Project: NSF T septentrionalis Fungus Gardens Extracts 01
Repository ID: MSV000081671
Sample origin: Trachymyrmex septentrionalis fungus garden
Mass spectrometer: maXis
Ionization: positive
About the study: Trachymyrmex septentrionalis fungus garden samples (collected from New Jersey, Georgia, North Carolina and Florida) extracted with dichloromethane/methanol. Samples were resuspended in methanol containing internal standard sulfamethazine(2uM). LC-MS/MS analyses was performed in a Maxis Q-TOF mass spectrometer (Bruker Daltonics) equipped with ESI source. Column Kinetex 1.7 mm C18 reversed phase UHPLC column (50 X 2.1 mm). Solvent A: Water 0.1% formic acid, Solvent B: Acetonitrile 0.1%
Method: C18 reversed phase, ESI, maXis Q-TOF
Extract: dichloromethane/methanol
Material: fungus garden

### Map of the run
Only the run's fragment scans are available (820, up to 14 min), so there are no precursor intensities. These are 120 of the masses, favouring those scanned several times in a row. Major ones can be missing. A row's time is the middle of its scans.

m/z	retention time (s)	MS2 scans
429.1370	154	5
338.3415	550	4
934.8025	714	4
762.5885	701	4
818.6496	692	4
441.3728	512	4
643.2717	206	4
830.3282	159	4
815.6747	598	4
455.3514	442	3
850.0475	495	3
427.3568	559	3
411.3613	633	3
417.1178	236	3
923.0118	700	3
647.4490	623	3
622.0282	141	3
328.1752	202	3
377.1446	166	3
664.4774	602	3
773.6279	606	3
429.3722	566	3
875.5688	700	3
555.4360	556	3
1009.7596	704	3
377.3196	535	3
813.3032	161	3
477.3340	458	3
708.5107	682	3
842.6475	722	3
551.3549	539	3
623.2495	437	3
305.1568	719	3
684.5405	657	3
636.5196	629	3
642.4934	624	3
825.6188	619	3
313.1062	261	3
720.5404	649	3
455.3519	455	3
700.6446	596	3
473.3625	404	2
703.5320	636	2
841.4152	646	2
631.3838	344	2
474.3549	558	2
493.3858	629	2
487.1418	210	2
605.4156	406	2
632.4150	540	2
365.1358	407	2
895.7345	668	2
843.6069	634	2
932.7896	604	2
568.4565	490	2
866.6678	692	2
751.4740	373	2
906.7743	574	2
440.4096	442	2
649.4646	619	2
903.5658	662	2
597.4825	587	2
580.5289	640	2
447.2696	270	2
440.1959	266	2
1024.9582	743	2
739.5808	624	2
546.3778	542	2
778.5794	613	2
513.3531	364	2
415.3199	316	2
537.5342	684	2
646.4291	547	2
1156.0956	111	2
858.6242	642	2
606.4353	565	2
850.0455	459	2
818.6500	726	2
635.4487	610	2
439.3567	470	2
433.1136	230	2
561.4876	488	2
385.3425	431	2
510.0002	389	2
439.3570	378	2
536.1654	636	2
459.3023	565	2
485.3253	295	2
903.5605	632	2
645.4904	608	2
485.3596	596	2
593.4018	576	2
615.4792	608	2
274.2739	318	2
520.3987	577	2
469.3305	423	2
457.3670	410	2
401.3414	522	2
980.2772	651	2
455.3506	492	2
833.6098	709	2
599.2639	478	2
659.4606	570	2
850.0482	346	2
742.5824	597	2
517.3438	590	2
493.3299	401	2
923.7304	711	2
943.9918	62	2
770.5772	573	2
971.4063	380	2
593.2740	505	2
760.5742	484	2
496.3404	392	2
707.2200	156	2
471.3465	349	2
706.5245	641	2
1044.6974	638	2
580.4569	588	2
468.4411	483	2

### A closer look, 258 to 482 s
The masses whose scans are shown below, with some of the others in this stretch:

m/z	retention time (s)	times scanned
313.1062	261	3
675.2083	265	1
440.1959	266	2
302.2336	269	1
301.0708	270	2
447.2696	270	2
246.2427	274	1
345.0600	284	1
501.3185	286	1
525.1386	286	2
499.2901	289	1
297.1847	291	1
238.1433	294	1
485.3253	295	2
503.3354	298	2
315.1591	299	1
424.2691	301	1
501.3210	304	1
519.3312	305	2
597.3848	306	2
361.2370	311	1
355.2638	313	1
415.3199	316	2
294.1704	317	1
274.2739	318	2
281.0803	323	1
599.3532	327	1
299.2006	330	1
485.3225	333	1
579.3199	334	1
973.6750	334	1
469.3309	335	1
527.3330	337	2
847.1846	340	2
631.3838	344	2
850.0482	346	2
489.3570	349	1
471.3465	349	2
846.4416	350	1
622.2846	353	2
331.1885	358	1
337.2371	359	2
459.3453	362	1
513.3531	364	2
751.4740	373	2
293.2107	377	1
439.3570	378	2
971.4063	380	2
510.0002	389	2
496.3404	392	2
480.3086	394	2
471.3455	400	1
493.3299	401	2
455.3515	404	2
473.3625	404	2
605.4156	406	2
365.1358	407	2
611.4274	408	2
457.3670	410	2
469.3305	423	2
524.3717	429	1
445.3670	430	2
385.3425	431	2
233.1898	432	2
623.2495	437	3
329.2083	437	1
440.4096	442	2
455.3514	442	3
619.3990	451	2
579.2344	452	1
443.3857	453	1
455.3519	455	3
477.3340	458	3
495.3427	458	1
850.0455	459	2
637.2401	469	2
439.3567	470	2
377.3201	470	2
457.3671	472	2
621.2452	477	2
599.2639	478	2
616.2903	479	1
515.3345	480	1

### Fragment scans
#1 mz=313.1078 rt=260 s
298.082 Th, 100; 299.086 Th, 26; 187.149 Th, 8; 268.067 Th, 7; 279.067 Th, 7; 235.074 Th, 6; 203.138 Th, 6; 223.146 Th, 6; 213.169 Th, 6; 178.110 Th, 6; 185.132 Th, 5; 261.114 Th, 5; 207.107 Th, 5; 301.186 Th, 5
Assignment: Ion formula probably C18H17O5+. This scan alone may not settle the call.

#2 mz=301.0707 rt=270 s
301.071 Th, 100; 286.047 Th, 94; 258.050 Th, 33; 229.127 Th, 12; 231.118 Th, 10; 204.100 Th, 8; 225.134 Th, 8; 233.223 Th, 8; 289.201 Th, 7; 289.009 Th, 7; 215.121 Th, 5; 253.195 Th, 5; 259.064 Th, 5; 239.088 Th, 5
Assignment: Ion formula C16H13O6+; adduct and structure open. Estimated probability 1.00. Likely class: Flavonoids.
Assigned peaks: m/z 286.047 C15H10O6+•; m/z 301.071 C16H13O6+ precursor

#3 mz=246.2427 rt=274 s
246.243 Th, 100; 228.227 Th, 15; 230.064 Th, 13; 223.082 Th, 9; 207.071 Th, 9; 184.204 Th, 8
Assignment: Ion formula probably C14H32NO2+.

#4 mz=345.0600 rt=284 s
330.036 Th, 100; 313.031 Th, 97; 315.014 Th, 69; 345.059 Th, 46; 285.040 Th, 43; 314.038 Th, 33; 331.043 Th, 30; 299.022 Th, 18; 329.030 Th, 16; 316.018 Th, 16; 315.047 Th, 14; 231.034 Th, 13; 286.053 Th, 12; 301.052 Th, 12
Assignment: Ion formula probably C17H13O8+. This scan alone may not settle the call.

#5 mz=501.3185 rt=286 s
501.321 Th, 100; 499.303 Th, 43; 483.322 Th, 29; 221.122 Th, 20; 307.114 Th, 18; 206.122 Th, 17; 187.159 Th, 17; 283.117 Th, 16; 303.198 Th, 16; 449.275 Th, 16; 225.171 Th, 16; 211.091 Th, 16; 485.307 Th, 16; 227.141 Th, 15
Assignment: Ion formula probably C30H45O6+. This scan alone may not settle the call. Some main peaks are unassigned, so the spectrum may be mixed.

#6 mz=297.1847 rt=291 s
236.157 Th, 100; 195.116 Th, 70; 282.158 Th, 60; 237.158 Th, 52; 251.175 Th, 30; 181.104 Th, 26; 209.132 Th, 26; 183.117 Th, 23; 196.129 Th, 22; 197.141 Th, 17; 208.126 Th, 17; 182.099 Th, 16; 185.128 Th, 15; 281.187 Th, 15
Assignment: Ion formula probably C20H25O2+. Some main peaks are unassigned, so the spectrum may be mixed.

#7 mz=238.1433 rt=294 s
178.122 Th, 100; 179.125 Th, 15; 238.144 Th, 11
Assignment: Likely formula C13H19NO3 ([M+H]+, ion C13H20NO3+). Estimated probability 0.84.
Assigned peaks: m/z 178.122 C11H16NO+; m/z 238.144 C13H20NO3+ precursor

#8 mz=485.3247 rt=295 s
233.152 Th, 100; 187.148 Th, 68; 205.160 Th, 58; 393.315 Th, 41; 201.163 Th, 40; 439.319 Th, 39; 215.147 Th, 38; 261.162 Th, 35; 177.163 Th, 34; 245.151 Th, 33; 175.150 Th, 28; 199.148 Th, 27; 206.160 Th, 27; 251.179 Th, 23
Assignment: Ion formula C30H45O5+; adduct and structure open.

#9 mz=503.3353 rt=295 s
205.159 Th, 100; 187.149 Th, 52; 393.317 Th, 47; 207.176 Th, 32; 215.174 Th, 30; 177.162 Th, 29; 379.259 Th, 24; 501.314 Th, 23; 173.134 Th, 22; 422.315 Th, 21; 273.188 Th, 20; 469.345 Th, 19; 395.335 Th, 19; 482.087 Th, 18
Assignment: Ion formula C30H47O6+; adduct and structure open. This scan alone may not settle the call. Some main peaks are unassigned, so the spectrum may be mixed.

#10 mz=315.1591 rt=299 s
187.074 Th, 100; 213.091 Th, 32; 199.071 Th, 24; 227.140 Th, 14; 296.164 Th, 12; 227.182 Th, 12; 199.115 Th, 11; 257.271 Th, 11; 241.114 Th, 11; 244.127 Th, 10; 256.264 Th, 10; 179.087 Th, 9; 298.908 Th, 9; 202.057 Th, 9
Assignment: Ion formula C19H23O4+; adduct and structure open. Estimated probability 0.92.
Assigned peaks: m/z 187.074 C12H11O2+; m/z 213.091 C14H13O2+

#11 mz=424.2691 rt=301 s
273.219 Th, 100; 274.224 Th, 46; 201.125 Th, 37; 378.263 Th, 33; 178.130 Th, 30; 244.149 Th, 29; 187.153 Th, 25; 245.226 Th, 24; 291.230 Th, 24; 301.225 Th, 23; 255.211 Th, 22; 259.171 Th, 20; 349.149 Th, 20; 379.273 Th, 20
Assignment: Ion formula probably C23H38NO6+.

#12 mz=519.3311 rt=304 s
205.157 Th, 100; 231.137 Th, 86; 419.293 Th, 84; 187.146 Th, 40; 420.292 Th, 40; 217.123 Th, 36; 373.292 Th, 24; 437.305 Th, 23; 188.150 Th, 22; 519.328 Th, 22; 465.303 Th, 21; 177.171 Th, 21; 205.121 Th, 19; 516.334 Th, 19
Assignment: Ion formula probably C30H47O7+.

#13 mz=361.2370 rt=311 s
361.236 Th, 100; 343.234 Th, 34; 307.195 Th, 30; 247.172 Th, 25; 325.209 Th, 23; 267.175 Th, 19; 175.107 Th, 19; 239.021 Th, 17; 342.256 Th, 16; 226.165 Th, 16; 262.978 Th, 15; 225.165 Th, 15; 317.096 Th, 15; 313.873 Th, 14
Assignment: Ion formula probably C22H33O4+. Some main peaks are unassigned, so the spectrum may be mixed.

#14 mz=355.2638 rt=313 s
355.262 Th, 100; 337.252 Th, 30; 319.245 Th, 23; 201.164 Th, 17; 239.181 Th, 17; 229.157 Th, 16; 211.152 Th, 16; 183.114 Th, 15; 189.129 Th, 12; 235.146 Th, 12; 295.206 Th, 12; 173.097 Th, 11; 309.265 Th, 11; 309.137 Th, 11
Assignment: Ion formula probably C24H35O2+.

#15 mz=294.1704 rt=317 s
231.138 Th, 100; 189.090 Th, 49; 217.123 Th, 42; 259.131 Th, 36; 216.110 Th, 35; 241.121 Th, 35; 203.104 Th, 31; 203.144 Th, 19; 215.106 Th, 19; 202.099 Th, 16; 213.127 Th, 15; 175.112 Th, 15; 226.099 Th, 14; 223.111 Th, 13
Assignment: Likely formula C16H20O4 ([M+NH4]+, ion C16H24NO4+). Estimated probability 0.80.
Assigned peaks: m/z 175.112 C12H15O+; m/z 189.090 C12H13O2+; m/z 202.099 C13H14O2+•; m/z 213.127 C15H17O+; m/z 215.106 C14H15O2+; m/z 217.123 C14H17O2+; m/z 223.111 C16H15O+; m/z 226.099 C15H14O2+•; m/z 231.138 C15H19O2+; m/z 241.121 C16H17O2+
Ranked candidates for C16H20O4 [M+NH4]+: CC1=C(C)C(=O)C(CCC2(C)CCC(=O)O2)=C(C)C1=O 38%; CC(=CCC1=C(C)C(=O)C(C)=C(C)C1=O)CCC(=O)O 11%; something else 51%

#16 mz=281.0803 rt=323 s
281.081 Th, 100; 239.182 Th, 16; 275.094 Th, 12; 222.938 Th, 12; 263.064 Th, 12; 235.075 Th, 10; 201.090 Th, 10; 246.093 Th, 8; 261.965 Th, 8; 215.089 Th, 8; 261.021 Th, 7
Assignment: Ion formula probably C17H13O4+.

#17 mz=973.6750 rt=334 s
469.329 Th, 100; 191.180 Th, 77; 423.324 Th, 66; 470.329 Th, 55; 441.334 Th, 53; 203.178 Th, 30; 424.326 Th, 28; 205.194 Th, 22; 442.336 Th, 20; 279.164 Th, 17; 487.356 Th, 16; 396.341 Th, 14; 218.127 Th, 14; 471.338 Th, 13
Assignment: Ion formula probably C60H93O10+.

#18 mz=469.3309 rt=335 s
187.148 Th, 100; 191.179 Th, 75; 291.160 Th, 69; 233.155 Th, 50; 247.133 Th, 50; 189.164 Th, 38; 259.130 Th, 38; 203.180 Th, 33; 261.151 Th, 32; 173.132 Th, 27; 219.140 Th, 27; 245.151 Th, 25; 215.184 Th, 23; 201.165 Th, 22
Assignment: Ion formula C30H45O4+; adduct and structure open. Estimated probability 0.98.
Assigned peaks: m/z 173.132 C13H17+; m/z 187.148 C14H19+; m/z 189.164 C14H21+; m/z 191.179 C14H23+; m/z 203.180 C15H23+; m/z 247.133 C15H19O3+; m/z 291.160 C17H23O4+

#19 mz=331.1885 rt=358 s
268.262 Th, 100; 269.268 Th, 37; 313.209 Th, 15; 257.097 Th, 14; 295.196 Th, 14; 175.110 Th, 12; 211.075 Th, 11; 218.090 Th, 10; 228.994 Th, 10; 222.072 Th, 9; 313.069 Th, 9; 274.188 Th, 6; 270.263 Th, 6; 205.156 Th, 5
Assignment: Ion formula probably C18H28NaO4+. Another ion of the same compound would help confirm this. Some main peaks are unassigned, so the spectrum may be mixed.

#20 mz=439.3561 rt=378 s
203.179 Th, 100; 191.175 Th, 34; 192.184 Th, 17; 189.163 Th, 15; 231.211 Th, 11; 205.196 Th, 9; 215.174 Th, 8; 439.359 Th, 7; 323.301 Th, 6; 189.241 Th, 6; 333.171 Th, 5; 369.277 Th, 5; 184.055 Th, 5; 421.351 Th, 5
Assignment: Ion formula C30H47O2+; adduct and structure open. Estimated probability 0.99. Likely class: Prenol lipids.
Assigned peaks: m/z 189.163 C14H21+; m/z 203.179 C15H23+; m/z 231.211 C17H27+; m/z 439.359 C30H47O2+ precursor

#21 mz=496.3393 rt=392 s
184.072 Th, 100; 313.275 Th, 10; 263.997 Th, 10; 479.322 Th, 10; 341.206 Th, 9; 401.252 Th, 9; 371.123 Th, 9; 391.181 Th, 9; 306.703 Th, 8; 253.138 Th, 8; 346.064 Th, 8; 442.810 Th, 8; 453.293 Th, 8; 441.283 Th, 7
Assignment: Ion formula C24H51NO7P+; adduct and structure open. Estimated probability 0.97. Likely class: Glycerophospholipids.
Assigned peaks: m/z 184.072 C5H15NO4P+; m/z 313.275 C22H35N+•

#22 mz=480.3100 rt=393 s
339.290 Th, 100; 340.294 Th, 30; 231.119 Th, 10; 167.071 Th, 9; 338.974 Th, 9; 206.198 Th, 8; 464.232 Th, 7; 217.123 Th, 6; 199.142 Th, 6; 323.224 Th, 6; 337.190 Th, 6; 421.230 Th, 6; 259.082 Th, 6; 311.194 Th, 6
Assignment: Fragments are those of a lysophosphatidylethanolamine. Mass fits LPE 18:1, C23H46NO7P, as [M+H]+. The chain is known only by its carbons and double bonds.
Assigned peaks: m/z 167.071 C9H11O3+; m/z 339.290 C21H39O3+

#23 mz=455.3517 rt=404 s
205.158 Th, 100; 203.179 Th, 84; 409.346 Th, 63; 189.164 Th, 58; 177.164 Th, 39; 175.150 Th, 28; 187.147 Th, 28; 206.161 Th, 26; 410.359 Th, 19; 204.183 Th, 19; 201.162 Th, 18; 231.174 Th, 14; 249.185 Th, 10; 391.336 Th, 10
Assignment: Ion formula C30H47O3+; adduct and structure open. Estimated probability 1.00. Likely class: Prenol lipids.
Assigned peaks: m/z 177.164 C13H21+; m/z 189.164 C14H21+; m/z 203.179 C15H23+; m/z 205.158 C14H21O+; m/z 231.174 C16H23O+; m/z 249.185 C16H25O2+; m/z 391.336 C29H43+; m/z 409.346 C29H45O+

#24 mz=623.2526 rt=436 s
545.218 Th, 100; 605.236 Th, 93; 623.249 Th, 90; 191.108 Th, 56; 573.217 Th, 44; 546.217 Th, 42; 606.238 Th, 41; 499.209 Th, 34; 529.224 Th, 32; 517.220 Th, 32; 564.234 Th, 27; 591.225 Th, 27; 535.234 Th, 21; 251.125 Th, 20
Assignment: Likely formula C35H34N4O7 ([M+H]+, ion C35H35N4O7+). Estimated probability 0.92. Likely class: Tetrapyrroles and derivatives.
Assigned peaks: m/z 251.125 C12H17N3O3+•; m/z 535.234 C32H31N4O4+; m/z 545.218 C33H29N4O4+; m/z 564.234 C33H32N4O5+•; m/z 591.225 C34H31N4O6+; m/z 605.236 C35H33N4O6+; m/z 623.249 C35H35N4O7+ precursor

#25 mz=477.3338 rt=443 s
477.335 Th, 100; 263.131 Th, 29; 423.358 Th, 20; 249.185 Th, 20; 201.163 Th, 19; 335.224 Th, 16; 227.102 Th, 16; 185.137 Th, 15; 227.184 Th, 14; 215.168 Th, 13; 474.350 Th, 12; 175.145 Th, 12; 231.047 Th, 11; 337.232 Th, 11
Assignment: Ion formula C30H46NaO3+; adduct and structure open. Another ion of the same compound would help confirm this. Some main peaks are unassigned, so the spectrum may be mixed.

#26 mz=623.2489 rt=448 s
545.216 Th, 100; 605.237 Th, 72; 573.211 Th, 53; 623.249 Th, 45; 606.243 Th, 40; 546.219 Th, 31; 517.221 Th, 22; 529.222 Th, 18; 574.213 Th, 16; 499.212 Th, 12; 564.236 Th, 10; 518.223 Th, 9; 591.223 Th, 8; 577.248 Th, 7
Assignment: Likely formula C35H34N4O7 ([M+H]+, ion C35H35N4O7+). Estimated probability 0.97. Likely class: Tetrapyrroles and derivatives.
Assigned peaks: m/z 545.216 C33H29N4O4+; m/z 573.211 C34H29N4O5+; m/z 591.223 C34H31N4O6+; m/z 605.237 C35H33N4O6+

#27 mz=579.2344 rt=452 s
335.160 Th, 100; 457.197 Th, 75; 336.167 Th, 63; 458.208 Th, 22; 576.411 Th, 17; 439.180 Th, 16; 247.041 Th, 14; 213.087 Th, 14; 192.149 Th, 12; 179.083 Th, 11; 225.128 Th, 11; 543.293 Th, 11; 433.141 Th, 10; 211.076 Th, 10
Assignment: Likely formula C34H36O7 ([M+Na]+, ion C34H36NaO7+). Estimated probability 0.73. Likely class: Prenol lipids.
Assigned peaks: m/z 211.076 C14H11O2+; m/z 225.128 C16H17O+; m/z 335.160 C20H24NaO3+; m/z 433.141 C27H22NaO4+; m/z 457.197 C27H30NaO5+
Ranked candidates for C34H36O7 [M+Na]+: Ingenol 3,20-dibenzoate, CC1=CC23C(=O)C(C=C(COC(=O)c4ccccc4)C(O)C2(O)C1OC(=O)c1ccccc1)C1C(CC3C)C1(C)C 38%; CC1=CC23C(=O)C(C=C(C)C(OC(=O)c4ccccc4)C2(O)C1O)C1C(CC3C)C1(C)COC(=O)c1ccccc1 3%; something else 59%

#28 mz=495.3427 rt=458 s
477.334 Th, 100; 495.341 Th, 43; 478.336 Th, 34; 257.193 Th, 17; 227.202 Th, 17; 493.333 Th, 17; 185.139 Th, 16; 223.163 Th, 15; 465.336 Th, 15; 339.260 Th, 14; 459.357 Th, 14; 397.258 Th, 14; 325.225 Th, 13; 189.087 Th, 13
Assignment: Ion formula probably C30H48NaO4+. This scan alone may not settle the call.

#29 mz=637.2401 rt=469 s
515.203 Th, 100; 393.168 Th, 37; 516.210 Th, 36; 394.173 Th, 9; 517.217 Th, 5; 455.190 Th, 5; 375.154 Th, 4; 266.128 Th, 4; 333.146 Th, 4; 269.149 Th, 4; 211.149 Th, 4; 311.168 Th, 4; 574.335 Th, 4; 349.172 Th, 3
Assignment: Likely formula C36H38O9 ([M+Na]+, ion C36H38NaO9+). Estimated probability 0.84.
Assigned peaks: m/z 515.203 C29H32NaO7+; m/z 517.217 C29H34NaO7+

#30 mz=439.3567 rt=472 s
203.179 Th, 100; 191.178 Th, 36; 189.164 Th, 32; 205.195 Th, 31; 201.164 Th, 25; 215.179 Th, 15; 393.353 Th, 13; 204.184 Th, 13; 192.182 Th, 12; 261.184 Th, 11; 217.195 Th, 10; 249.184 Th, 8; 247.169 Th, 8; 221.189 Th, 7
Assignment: Ion formula C30H47O2+; adduct and structure open. Estimated probability 1.00. Likely class: Prenol lipids.
Assigned peaks: m/z 189.164 C14H21+; m/z 201.164 C15H21+; m/z 203.179 C15H23+; m/z 205.195 C15H25+; m/z 215.179 C16H23+; m/z 217.195 C16H25+; m/z 247.169 C16H23O2+; m/z 249.184 C16H25O2+; m/z 261.184 C17H25O2+

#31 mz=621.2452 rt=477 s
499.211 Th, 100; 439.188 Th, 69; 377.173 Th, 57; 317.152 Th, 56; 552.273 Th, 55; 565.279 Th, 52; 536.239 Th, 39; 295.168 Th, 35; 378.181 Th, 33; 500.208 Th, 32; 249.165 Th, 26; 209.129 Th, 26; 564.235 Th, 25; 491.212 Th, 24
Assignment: Ion formula probably C36H38NaO8+. Estimated probability 0.81.
Assigned peaks: m/z 295.168 C20H23O2+; m/z 536.239 C31H36O8+•

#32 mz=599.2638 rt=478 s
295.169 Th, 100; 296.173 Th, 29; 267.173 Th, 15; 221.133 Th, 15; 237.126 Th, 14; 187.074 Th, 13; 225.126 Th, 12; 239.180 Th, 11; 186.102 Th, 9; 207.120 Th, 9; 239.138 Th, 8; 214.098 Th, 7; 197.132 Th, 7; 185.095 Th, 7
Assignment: Ion formula probably C36H39O8+. Another ion of the same compound would help confirm this. Estimated probability 0.80.
Assigned peaks: m/z 185.095 C13H13O+; m/z 187.074 C12H11O2+; m/z 197.132 C15H17+; m/z 221.133 C17H17+; m/z 237.126 C17H17O+; m/z 239.180 C18H23+; m/z 295.169 C20H23O2+

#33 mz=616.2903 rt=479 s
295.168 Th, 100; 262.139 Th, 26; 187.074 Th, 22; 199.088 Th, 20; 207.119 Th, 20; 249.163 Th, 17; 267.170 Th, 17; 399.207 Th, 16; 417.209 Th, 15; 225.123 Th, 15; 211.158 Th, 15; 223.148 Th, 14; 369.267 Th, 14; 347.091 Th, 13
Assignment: Ion formula probably C36H42NO8+. Another ion of the same compound would help confirm this.

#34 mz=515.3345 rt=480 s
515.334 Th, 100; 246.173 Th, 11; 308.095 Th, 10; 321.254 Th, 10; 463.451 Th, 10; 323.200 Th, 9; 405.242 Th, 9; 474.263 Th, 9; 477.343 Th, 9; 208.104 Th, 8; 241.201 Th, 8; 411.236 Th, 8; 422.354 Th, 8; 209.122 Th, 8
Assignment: Ion formula probably C31H47O6+. This scan alone may not settle the call.

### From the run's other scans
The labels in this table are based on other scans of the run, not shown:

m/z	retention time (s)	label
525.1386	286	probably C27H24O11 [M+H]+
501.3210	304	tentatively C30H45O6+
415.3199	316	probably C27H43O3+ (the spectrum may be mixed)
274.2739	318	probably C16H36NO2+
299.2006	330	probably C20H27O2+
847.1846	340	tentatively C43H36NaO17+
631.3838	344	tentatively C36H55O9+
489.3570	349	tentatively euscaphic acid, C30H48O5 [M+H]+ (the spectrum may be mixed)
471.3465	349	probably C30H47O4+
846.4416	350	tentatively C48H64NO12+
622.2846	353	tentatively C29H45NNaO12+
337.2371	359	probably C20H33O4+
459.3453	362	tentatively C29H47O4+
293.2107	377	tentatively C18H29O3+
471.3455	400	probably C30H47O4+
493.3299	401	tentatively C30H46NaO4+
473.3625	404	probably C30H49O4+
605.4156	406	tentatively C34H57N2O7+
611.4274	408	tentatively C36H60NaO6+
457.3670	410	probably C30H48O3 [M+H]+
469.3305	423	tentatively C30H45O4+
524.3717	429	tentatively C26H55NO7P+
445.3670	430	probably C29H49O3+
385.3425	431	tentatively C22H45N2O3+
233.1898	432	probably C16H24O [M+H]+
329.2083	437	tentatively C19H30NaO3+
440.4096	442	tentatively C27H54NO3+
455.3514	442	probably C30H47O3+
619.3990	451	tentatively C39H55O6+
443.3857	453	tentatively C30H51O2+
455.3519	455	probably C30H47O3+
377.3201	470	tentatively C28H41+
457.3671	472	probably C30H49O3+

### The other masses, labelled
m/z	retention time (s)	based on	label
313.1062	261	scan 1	tentatively C18H17O5+
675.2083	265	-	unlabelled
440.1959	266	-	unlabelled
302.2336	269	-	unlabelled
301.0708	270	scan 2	C16H13O6+
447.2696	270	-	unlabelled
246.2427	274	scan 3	tentatively C14H32NO2+
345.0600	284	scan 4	tentatively C17H13O8+
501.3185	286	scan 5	tentatively C30H45O6+ (the spectrum may be mixed)
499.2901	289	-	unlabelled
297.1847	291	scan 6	tentatively C20H25O2+ (the spectrum may be mixed)
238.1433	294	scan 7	probably C13H19NO3 [M+H]+
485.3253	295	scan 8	probably C30H45O5+
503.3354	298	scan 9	probably C30H47O6+ (the spectrum may be mixed)
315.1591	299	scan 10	C19H23O4+
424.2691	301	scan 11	tentatively C23H38NO6+
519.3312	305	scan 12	tentatively C30H47O7+
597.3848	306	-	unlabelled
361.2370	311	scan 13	tentatively C22H33O4+ (the spectrum may be mixed)
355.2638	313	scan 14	tentatively C24H35O2+
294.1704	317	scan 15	probably C16H20O4 [M+NH4]+
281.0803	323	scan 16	tentatively C17H13O4+
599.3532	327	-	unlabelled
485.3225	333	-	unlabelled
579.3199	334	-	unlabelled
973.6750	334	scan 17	tentatively C60H93O10+
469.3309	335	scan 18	C30H45O4+
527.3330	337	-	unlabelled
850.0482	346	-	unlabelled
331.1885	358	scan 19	tentatively C18H28NaO4+ (the spectrum may be mixed)
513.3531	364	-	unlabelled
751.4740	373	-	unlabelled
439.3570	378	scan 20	C30H47O2+
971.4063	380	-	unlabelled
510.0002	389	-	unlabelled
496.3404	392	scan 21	C24H51NO7P+
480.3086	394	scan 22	LPE 18:1, C23H46NO7P [M+H]+
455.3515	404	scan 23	C30H47O3+
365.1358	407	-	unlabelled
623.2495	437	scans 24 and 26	probably C35H34N4O7 [M+H]+
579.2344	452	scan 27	probably C34H36O7 [M+Na]+
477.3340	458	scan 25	probably C30H46NaO3+ (the spectrum may be mixed)
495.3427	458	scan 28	tentatively C30H48NaO4+
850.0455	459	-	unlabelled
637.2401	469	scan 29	probably C36H38O9 [M+Na]+
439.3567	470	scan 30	C30H47O2+
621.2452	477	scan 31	tentatively C36H38NaO8+
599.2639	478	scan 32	tentatively C36H39O8+
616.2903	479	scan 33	tentatively C36H42NO8+
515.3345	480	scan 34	tentatively C31H47O6+